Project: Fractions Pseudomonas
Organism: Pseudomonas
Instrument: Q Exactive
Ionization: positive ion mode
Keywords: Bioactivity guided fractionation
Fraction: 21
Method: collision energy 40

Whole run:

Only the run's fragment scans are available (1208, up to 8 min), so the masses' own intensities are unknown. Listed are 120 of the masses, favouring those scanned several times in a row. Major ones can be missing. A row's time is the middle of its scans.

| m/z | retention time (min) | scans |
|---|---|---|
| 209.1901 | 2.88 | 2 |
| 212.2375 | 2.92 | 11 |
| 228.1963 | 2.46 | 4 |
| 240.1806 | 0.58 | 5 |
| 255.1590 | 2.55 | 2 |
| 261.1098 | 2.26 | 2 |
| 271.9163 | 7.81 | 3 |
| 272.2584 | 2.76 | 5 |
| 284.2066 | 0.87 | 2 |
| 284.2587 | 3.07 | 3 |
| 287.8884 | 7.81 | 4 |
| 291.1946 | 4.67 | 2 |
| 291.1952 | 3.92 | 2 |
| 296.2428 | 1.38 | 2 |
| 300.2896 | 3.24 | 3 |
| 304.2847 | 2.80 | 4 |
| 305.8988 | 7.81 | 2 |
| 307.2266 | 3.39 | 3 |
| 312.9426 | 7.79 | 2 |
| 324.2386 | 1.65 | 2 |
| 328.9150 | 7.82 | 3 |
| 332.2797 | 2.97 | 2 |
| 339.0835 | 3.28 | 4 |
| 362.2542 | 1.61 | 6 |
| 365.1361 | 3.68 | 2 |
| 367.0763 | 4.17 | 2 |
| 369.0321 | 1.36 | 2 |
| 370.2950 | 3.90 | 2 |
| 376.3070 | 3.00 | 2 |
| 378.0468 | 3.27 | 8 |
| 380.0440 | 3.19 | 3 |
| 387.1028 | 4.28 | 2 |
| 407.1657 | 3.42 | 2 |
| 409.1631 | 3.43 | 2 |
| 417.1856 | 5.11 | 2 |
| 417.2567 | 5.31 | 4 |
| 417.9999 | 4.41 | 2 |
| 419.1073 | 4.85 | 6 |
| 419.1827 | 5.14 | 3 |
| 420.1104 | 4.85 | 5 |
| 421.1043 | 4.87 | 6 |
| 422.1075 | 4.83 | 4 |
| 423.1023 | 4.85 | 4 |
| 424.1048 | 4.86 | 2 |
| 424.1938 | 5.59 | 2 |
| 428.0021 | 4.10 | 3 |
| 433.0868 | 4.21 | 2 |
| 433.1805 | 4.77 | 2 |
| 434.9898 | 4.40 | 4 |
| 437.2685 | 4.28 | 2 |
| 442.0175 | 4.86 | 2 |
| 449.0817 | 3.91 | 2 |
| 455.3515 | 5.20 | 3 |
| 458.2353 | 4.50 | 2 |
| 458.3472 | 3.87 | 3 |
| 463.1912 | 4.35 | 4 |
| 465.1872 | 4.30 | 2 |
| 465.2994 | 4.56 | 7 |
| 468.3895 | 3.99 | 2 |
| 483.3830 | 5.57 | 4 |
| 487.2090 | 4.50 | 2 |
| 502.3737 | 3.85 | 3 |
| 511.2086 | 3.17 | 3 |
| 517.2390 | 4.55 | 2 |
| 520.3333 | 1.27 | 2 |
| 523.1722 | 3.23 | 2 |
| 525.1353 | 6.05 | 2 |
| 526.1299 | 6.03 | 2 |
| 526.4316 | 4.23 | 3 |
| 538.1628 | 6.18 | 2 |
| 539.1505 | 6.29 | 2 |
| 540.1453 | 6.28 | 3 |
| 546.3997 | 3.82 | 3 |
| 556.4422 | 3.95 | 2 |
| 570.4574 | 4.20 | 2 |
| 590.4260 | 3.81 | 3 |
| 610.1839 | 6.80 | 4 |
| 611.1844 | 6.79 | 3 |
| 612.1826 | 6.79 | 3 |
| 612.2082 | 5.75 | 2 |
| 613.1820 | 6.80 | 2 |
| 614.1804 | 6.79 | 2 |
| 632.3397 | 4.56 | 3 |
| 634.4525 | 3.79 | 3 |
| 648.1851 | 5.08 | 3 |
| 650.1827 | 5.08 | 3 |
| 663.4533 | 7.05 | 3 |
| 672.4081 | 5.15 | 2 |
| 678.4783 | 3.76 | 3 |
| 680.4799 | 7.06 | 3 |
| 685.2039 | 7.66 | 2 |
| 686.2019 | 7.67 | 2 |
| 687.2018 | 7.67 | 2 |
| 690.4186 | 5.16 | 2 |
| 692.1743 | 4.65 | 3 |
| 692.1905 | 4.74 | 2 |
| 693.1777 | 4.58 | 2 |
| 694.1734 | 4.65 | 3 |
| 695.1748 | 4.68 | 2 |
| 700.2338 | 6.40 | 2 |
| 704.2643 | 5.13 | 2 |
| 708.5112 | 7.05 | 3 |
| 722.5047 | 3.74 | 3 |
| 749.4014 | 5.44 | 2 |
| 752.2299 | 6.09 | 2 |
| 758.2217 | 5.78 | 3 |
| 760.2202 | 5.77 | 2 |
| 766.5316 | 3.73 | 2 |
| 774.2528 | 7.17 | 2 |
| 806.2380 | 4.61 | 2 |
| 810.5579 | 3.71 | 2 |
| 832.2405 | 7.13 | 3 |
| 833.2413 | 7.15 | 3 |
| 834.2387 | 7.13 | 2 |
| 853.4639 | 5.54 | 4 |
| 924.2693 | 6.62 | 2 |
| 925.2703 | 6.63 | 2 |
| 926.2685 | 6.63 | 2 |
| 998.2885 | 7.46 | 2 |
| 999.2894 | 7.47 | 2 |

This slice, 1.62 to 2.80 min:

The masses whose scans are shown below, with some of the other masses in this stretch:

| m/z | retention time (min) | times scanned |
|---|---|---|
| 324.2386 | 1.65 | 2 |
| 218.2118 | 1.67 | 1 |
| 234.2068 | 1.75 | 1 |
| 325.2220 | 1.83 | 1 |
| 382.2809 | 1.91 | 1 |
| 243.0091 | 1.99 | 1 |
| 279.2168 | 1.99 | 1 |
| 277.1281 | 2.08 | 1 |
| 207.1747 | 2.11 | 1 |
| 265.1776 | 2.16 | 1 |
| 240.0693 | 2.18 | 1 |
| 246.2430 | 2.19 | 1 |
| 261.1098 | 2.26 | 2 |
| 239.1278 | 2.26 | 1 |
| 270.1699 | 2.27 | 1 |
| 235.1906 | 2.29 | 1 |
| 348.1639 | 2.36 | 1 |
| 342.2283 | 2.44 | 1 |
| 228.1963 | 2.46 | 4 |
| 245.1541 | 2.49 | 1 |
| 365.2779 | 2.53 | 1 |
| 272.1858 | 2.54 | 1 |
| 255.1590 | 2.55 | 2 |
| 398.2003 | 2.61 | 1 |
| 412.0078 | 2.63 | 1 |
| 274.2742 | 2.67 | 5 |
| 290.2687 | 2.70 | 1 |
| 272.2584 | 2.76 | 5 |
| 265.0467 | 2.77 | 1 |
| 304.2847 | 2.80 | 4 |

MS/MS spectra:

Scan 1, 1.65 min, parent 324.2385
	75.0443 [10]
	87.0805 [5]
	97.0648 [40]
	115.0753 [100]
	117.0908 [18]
Likely formula C15H30O6 ([M+NH4]+, ion C15H34NO6+).
Peak assignments: m/z 75.0443 C3H7O2+; m/z 87.0805 C5H11O+; m/z 97.0648 C6H9O+; m/z 115.0753 C6H11O2+; m/z 117.0908 C6H13O2+

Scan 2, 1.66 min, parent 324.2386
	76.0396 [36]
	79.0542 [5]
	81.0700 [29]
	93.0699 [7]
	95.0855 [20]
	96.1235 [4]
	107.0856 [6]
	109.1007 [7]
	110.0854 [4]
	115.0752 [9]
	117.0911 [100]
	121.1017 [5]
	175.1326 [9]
The ion is C15H34NO6+. This scan alone may not settle the call.
Peak assignments: m/z 79.0542 C6H7+; m/z 81.0700 C6H9+; m/z 93.0699 C7H9+; m/z 95.0855 C7H11+; m/z 107.0856 C8H11+; m/z 109.1007 C8H13+; m/z 115.0752 C6H11O2+; m/z 117.0911 C6H13O2+; m/z 121.1017 C9H13+; m/z 175.1326 C9H19O3+

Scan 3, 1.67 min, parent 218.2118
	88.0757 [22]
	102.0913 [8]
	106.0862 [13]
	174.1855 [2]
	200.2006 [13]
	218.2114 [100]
The ion is C12H28NO2+.
Peak assignments: m/z 174.1855 C10H24NO+ (C2H4O lost); m/z 200.2006 C12H26NO+ (H2O lost); m/z 218.2114 C12H28NO2+ (precursor)

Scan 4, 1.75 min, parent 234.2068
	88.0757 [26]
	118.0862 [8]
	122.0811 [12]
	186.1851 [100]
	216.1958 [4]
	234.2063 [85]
Tentatively N,N-bis(2-hydroxyethyl)octan-1-amine oxide, CCCCCCCC[N+]([O-])(CCO)CCO (C12H27NO3, [M+H]+).
Chance of each structure for C12H27NO3 [M+H]+: N,N-bis(2-hydroxyethyl)octan-1-amine oxide, CCCCCCCC[N+]([O-])(CCO)CCO (54%); CCCCC(CC)C[N+]([O-])(CCO)CCO (in silico) (4%); not listed (42%)
Peak assignments: m/z 88.0757 C4H10NO+; m/z 118.0862 C5H12NO2+; m/z 122.0811 C4H12NO3+; m/z 186.1851 C11H24NO+ (CH4O2 lost); m/z 234.2063 C12H28NO3+ (precursor)

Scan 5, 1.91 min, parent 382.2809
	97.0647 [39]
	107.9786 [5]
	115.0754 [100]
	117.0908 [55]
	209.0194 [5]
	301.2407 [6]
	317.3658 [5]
Likely formula C18H36O7 ([M+NH4]+, ion C18H40NO7+).
Chance of each structure for C18H36O7 [M+NH4]+: CC(O)COC(C)COC(C)COC(C)COC(C)COCC1CO1 (in silico) (7%); CC(O)COC(C)COCC(C)OCC(C)OCC1COC(C)(C)O1 (4%); CC(=O)COCC(C)OCC(C)OCC(C)OCC(C)OCC(C)O (in silico) (3%); not listed (86%)
Peak assignments: m/z 97.0647 C6H9O+; m/z 115.0754 C6H11O2+; m/z 117.0908 C6H13O2+

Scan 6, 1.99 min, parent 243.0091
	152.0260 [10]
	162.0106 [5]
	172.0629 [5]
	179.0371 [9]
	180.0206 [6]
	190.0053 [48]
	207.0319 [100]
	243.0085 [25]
Likely siloxane background ion.

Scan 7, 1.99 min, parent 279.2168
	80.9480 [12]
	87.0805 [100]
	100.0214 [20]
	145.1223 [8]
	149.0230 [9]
Likely formula C14H30O5 ([M+H]+, ion C14H31O5+).
Chance of each structure for C14H30O5 [M+H]+: CCOCC(C)OCC(C)OCC(C)OCC(C)O (19%); 2-[2-[2-(2-ethoxypropoxy)propoxy]propoxy]propan-1-ol, CCOC(C)COC(C)COC(C)COC(C)CO (19%); not listed (62%)
Peak assignments: m/z 87.0805 C5H11O+; m/z 145.1223 C8H17O2+

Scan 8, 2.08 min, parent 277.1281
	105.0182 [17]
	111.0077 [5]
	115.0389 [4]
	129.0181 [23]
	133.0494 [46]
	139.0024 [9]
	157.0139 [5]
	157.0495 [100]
Level 2: Triethyl citrate | C12H20O7 | [M+H]+ | CCOC(=O)CC(O)(CC(=O)OCC)C(=O)OCC. Belongs to Organic acids and derivatives > Carboxylic acids and derivatives.
Peak assignments: m/z 105.0182 C3H5O4+; m/z 111.0077 C5H3O3+; m/z 115.0389 C5H7O3+; m/z 129.0181 C5H5O4+; m/z 133.0494 C5H9O4+; m/z 157.0495 C7H9O4+

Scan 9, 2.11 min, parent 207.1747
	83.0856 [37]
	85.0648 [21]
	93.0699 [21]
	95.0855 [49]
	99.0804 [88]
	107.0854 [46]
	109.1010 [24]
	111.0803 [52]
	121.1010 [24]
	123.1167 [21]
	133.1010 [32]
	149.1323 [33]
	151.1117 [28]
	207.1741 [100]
Likely formula C14H22O ([M+H]+, ion C14H23O+).
Peak assignments: m/z 83.0856 C6H11+; m/z 85.0648 C5H9O+; m/z 93.0699 C7H9+; m/z 95.0855 C7H11+; m/z 99.0804 C6H11O+; m/z 107.0854 C8H11+; m/z 109.1010 C8H13+ (C6H10O lost); m/z 111.0803 C7H11O+ (C7H12 lost); m/z 121.1010 C9H13+ (C5H10O lost); m/z 123.1167 C9H15+ (C5H8O lost); m/z 133.1010 C10H13+ (C4H10O lost); m/z 149.1323 C11H17+ (C3H6O lost); m/z 151.1117 C10H15O+ (C4H8 lost); m/z 207.1741 C14H23O+ (precursor)

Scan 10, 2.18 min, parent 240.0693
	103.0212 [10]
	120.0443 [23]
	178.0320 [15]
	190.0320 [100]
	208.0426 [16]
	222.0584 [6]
Likely formula C11H13NO3S ([M+H]+, ion C11H14NO3S+).
Chance of each structure for C11H13NO3S [M+H]+: COC(O)C1CSC(c2ccccc2O)=N1 (in silico) (9%); COCC1(O)CSC(c2ccccc2O)=N1 (in silico) (4%); COC1(CO)CSC(c2ccccc2O)=N1 (in silico) (3%); COC1SC(c2ccccc2O)=NC1CO (in silico) (3%); not listed (81%)
Peak assignments: m/z 103.0212 C4H7OS+; m/z 120.0443 C7H6NO+; m/z 178.0320 C9H8NOS+ (C2H6O2 lost); m/z 190.0320 C10H8NOS+; m/z 208.0426 C10H10NO2S+ (CH4O lost); m/z 222.0584 C11H12NO2S+ (H2O lost)

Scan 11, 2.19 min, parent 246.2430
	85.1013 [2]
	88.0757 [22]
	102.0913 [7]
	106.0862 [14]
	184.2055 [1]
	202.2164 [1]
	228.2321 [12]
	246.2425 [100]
The ion is C14H32NO2+.
Peak assignments: m/z 85.1013 C6H13+; m/z 202.2164 C12H28NO+ (C2H4O lost); m/z 228.2321 C14H30NO+ (H2O lost); m/z 246.2425 C14H32NO2+ (precursor)

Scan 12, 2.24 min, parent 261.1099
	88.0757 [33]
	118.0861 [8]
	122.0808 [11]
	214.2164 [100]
By mass alone: 122.0808 C4H12NO3+, 118.0861 C5H12NO2+, 88.0757 C4H10NO+.

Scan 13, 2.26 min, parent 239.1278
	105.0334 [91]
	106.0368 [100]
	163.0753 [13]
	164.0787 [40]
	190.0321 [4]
Tentative composition C13H19O4+. This spectrum alone may not be enough to confirm it. Some main peaks are unassigned, so the spectrum may be mixed.

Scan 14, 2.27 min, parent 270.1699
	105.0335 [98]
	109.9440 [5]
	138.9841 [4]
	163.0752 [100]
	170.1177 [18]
Tentative composition C14H24NO4+.
Peak assignments: m/z 105.0335 C7H5O+; m/z 170.1177 C9H16NO2+

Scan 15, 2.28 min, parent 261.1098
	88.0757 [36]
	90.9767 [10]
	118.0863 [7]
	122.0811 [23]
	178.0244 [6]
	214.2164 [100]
By mass alone: 122.0811 C4H12NO3+, 118.0863 C5H12NO2+, 88.0757 C4H10NO+.

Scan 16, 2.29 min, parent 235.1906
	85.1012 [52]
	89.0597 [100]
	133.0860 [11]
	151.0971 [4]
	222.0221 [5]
Likely formula C12H26O4 ([M+H]+, ion C12H27O4+). Class: Organooxygen compounds.
Chance of each structure for C12H26O4 [M+H]+: 2-[2-(2-hexoxyethoxy)ethoxy]ethanol, CCCCCCOCCOCCOCCO (33%); 2-[2-[2-(4-methylpentoxy)ethoxy]ethoxy]ethanol, CC(C)CCCOCCOCCOCCO (11%); CCC(C)CCOCCOCCOCCO (in silico) (3%); not listed (53%)
Peak assignments: m/z 85.1012 C6H13+; m/z 89.0597 C4H9O2+; m/z 133.0860 C6H13O3+; m/z 151.0971 C6H15O4+ (C6H12 lost)

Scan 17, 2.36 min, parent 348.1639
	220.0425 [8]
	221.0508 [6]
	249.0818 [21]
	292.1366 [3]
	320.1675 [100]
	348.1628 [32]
Formula candidates: C19H26NO3S+ 0.33.

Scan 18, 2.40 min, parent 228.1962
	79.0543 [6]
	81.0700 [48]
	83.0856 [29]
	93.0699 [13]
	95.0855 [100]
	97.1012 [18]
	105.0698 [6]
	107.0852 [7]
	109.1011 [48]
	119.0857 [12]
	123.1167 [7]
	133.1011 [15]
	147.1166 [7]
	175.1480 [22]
The ion is C13H26NO2+.
Peak assignments: m/z 79.0543 C6H7+; m/z 81.0700 C6H9+; m/z 83.0856 C6H11+; m/z 93.0699 C7H9+; m/z 95.0855 C7H11+; m/z 97.1012 C7H13+; m/z 105.0698 C8H9+; m/z 107.0852 C8H11+; m/z 109.1011 C8H13+; m/z 119.0857 C9H11+; m/z 123.1167 C9H15+; m/z 133.1011 C10H13+; m/z 147.1166 C11H15+; m/z 175.1480 C13H19+ (2 H2O + NH3 lost)

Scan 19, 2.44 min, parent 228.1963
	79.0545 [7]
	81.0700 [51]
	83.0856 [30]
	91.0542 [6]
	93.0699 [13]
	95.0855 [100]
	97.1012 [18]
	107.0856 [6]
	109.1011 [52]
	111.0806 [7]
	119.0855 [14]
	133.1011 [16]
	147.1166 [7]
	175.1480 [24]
The ion is C13H26NO2+.
Peak assignments: m/z 79.0545 C6H7+; m/z 81.0700 C6H9+; m/z 83.0856 C6H11+; m/z 91.0542 C7H7+; m/z 93.0699 C7H9+; m/z 95.0855 C7H11+; m/z 97.1012 C7H13+; m/z 107.0856 C8H11+; m/z 109.1011 C8H13+; m/z 111.0806 C7H11O+; m/z 119.0855 C9H11+; m/z 133.1011 C10H13+; m/z 147.1166 C11H15+; m/z 175.1480 C13H19+ (2 H2O + NH3 lost)

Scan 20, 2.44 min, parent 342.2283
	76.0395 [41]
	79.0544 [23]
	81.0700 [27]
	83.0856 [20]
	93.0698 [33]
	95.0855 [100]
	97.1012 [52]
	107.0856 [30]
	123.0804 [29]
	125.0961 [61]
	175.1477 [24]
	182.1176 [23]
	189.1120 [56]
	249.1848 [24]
Tentatively the lipid FA 16:2;O2 amide of glycine (C18H31NO5, [M+H]+).
Peak assignments: m/z 76.0395 C2H6NO2+; m/z 79.0544 C6H7+; m/z 81.0700 C6H9+; m/z 83.0856 C6H11+; m/z 93.0698 C7H9+; m/z 95.0855 C7H11+; m/z 97.1012 C7H13+; m/z 107.0856 C8H11+; m/z 123.0804 C8H11O+; m/z 125.0961 C8H13O+; m/z 175.1477 C13H19+; m/z 182.1176 C10H16NO2+; m/z 189.1120 C9H17O4+; m/z 249.1848 C16H25O2+ (C2H7NO3 lost)

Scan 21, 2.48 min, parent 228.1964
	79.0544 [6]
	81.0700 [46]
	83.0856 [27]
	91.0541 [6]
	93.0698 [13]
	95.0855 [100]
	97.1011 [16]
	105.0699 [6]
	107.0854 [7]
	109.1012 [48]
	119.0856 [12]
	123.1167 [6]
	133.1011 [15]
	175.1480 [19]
The ion is C13H26NO2+.
Peak assignments: m/z 79.0544 C6H7+; m/z 81.0700 C6H9+; m/z 83.0856 C6H11+; m/z 91.0541 C7H7+; m/z 93.0698 C7H9+; m/z 95.0855 C7H11+; m/z 97.1011 C7H13+; m/z 105.0699 C8H9+; m/z 107.0854 C8H11+; m/z 109.1012 C8H13+; m/z 119.0856 C9H11+; m/z 123.1167 C9H15+; m/z 133.1011 C10H13+; m/z 175.1480 C13H19+ (2 H2O + NH3 lost)

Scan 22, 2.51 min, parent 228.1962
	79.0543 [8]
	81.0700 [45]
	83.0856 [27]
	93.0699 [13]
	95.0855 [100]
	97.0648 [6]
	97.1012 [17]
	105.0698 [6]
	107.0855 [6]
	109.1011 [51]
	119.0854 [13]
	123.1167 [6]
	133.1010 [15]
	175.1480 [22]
The ion is C13H26NO2+.
Peak assignments: m/z 79.0543 C6H7+; m/z 81.0700 C6H9+; m/z 83.0856 C6H11+; m/z 93.0699 C7H9+; m/z 95.0855 C7H11+; m/z 97.0648 C6H9O+; m/z 97.1012 C7H13+; m/z 105.0698 C8H9+; m/z 107.0855 C8H11+; m/z 109.1011 C8H13+; m/z 119.0854 C9H11+; m/z 123.1167 C9H15+; m/z 133.1010 C10H13+; m/z 175.1480 C13H19+ (2 H2O + NH3 lost)

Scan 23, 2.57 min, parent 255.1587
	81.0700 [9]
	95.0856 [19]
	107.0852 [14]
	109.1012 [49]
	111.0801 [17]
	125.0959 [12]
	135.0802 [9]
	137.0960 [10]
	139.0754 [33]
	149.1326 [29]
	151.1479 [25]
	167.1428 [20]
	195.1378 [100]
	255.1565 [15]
Likely formula C14H22O4 ([M+H]+, ion C14H23O4+).
Peak assignments: m/z 81.0700 C6H9+; m/z 95.0856 C7H11+; m/z 107.0852 C8H11+; m/z 109.1012 C8H13+; m/z 111.0801 C7H11O+; m/z 125.0959 C8H13O+; m/z 135.0802 C9H11O+; m/z 137.0960 C9H13O+; m/z 139.0754 C8H11O2+; m/z 149.1326 C11H17+; m/z 151.1479 C11H19+; m/z 167.1428 C11H19O+ (C3H4O3 lost); m/z 195.1378 C12H19O2+ (C2H4O2 lost); m/z 255.1565 C14H23O4+ (precursor)

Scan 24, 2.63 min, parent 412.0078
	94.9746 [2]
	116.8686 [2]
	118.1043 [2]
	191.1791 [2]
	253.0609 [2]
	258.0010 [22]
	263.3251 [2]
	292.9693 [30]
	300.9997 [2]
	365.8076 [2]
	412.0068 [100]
Tentatively Pyonitrin D, Oc1ccccc1-c1nc(-c2nc3c(Cl)cccc3c3c(Cl)c[nH]c23)cs1 (C20H11Cl2N3OS, [M+H]+).
Chance of each structure for C20H11Cl2N3OS [M+H]+: Pyonitrin D, Oc1ccccc1-c1nc(-c2nc3c(Cl)cccc3c3c(Cl)c[nH]c23)cs1 (57%); not listed (43%)
Peak assignments: m/z 292.9693 C13H7Cl2N2S+; m/z 412.0068 C20H12Cl2N3OS+ (precursor)

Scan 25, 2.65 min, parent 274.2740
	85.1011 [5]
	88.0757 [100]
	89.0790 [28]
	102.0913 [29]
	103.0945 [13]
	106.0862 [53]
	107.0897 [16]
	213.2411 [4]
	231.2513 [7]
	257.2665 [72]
The ion is C16H36NO2+.
Peak assignments: m/z 85.1011 C6H13+

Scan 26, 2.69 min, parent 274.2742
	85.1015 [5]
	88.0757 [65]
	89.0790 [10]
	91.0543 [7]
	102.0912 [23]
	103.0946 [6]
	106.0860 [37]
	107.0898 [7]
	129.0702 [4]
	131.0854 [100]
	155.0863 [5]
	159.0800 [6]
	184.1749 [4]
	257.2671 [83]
The ion is C16H36NO2+.

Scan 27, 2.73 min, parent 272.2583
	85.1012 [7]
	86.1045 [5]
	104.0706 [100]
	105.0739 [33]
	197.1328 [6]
Likely 2-(Dodecyldimethylammonio)acetate, CCCCCCCCCCCC[N+](C)(C)CC(=O)[O-] or a close isomer (C16H33NO2, [M+H]+). Class: Carboxylic acids and derivatives.
Peak assignments: m/z 85.1012 C6H13+; m/z 104.0706 C4H10NO2+

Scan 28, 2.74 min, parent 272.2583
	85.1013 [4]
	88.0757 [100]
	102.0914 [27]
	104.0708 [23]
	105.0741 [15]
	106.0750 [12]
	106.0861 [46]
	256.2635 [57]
The ion is C16H34NO2+.
Peak assignments: m/z 85.1013 C6H13+

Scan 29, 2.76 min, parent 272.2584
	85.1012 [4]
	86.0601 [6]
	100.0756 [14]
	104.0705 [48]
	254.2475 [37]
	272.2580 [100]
Likely formula C16H33NO2 ([M+H]+, ion C16H34NO2+).
Chance of each structure for C16H33NO2 [M+H]+: 2-(Dodecyldimethylammonio)acetate, CCCCCCCCCCCC[N+](C)(C)CC(=O)[O-] (45%); 4-dodecyl-4-oxidomorpholin-4-ium, CCCCCCCCCCCC[N+]1([O-])CCOCC1 (6%); not listed (49%)
Peak assignments: m/z 85.1012 C6H13+; m/z 86.0601 C4H8NO+; m/z 100.0756 C5H10NO+; m/z 104.0705 C4H10NO2+; m/z 254.2475 C16H32NO+ (H2O lost); m/z 272.2580 C16H34NO2+ (precursor)

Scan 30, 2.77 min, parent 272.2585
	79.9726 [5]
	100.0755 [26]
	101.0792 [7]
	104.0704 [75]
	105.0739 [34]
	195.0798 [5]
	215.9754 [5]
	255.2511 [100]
Likely formula C16H33NO2 ([M+H]+, ion C16H34NO2+). Some main peaks are unassigned, so the spectrum may be mixed.

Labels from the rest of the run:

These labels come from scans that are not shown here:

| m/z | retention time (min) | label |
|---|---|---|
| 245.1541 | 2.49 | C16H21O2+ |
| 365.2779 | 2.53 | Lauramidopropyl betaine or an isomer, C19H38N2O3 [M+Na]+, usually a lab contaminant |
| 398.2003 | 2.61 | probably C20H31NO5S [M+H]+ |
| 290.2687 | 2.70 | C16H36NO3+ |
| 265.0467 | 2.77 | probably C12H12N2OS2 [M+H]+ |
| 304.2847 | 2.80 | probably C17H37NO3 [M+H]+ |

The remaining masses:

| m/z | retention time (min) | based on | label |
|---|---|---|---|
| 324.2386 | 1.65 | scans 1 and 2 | probably C15H30O6 [M+NH4]+ |
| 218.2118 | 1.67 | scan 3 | C12H28NO2+ |
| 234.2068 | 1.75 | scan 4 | tentatively N,N-bis(2-hydroxyethyl)octan-1-amine oxide, C12H27NO3 [M+H]+, usually a lab contaminant |
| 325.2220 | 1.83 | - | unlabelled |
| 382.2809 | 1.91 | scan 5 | probably C18H36O7 [M+NH4]+ |
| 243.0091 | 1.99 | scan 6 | probably a siloxane background ion |
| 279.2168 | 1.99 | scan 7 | probably C14H30O5 [M+H]+ |
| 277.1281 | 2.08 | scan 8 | putatively Triethyl citrate, C12H20O7 [M+H]+, usually a lab contaminant |
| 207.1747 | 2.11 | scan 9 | probably C14H22O [M+H]+ |
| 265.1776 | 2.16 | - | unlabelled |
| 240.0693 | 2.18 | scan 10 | probably C11H13NO3S [M+H]+ |
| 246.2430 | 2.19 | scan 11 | C14H32NO2+ |
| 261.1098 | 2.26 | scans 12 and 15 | unlabelled |
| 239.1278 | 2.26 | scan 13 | tentatively C13H19O4+ (the spectrum may be mixed) |
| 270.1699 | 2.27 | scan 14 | tentatively C14H24NO4+ |
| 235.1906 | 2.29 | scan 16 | probably C12H26O4 [M+H]+ |
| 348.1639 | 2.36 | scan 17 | unlabelled |
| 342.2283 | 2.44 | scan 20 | tentatively FA 16:2;O2 amide of glycine, C18H31NO5 [M+H]+ |
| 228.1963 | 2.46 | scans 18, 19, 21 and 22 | C13H26NO2+ |
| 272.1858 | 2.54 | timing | probably [M+NH4]+ of the molecule that gives 255.1590 (C14H22O4) |
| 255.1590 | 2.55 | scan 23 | probably C14H22O4 [M+H]+ |
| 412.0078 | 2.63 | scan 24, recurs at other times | tentatively Pyonitrin D, C20H11Cl2N3OS [M+H]+ (perhaps background, or a peak's tail) |
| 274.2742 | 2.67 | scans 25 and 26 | C16H36NO2+ |
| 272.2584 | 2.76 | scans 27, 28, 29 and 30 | likely 2-(Dodecyldimethylammonio)acetate or an isomer, C16H33NO2 [M+H]+, usually a lab contaminant |

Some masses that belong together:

- At 2.55 min, 2 masses probably come from one molecule, C14H22O4: 255.1590 [M+H]+ and 272.1858 [M+NH4]+.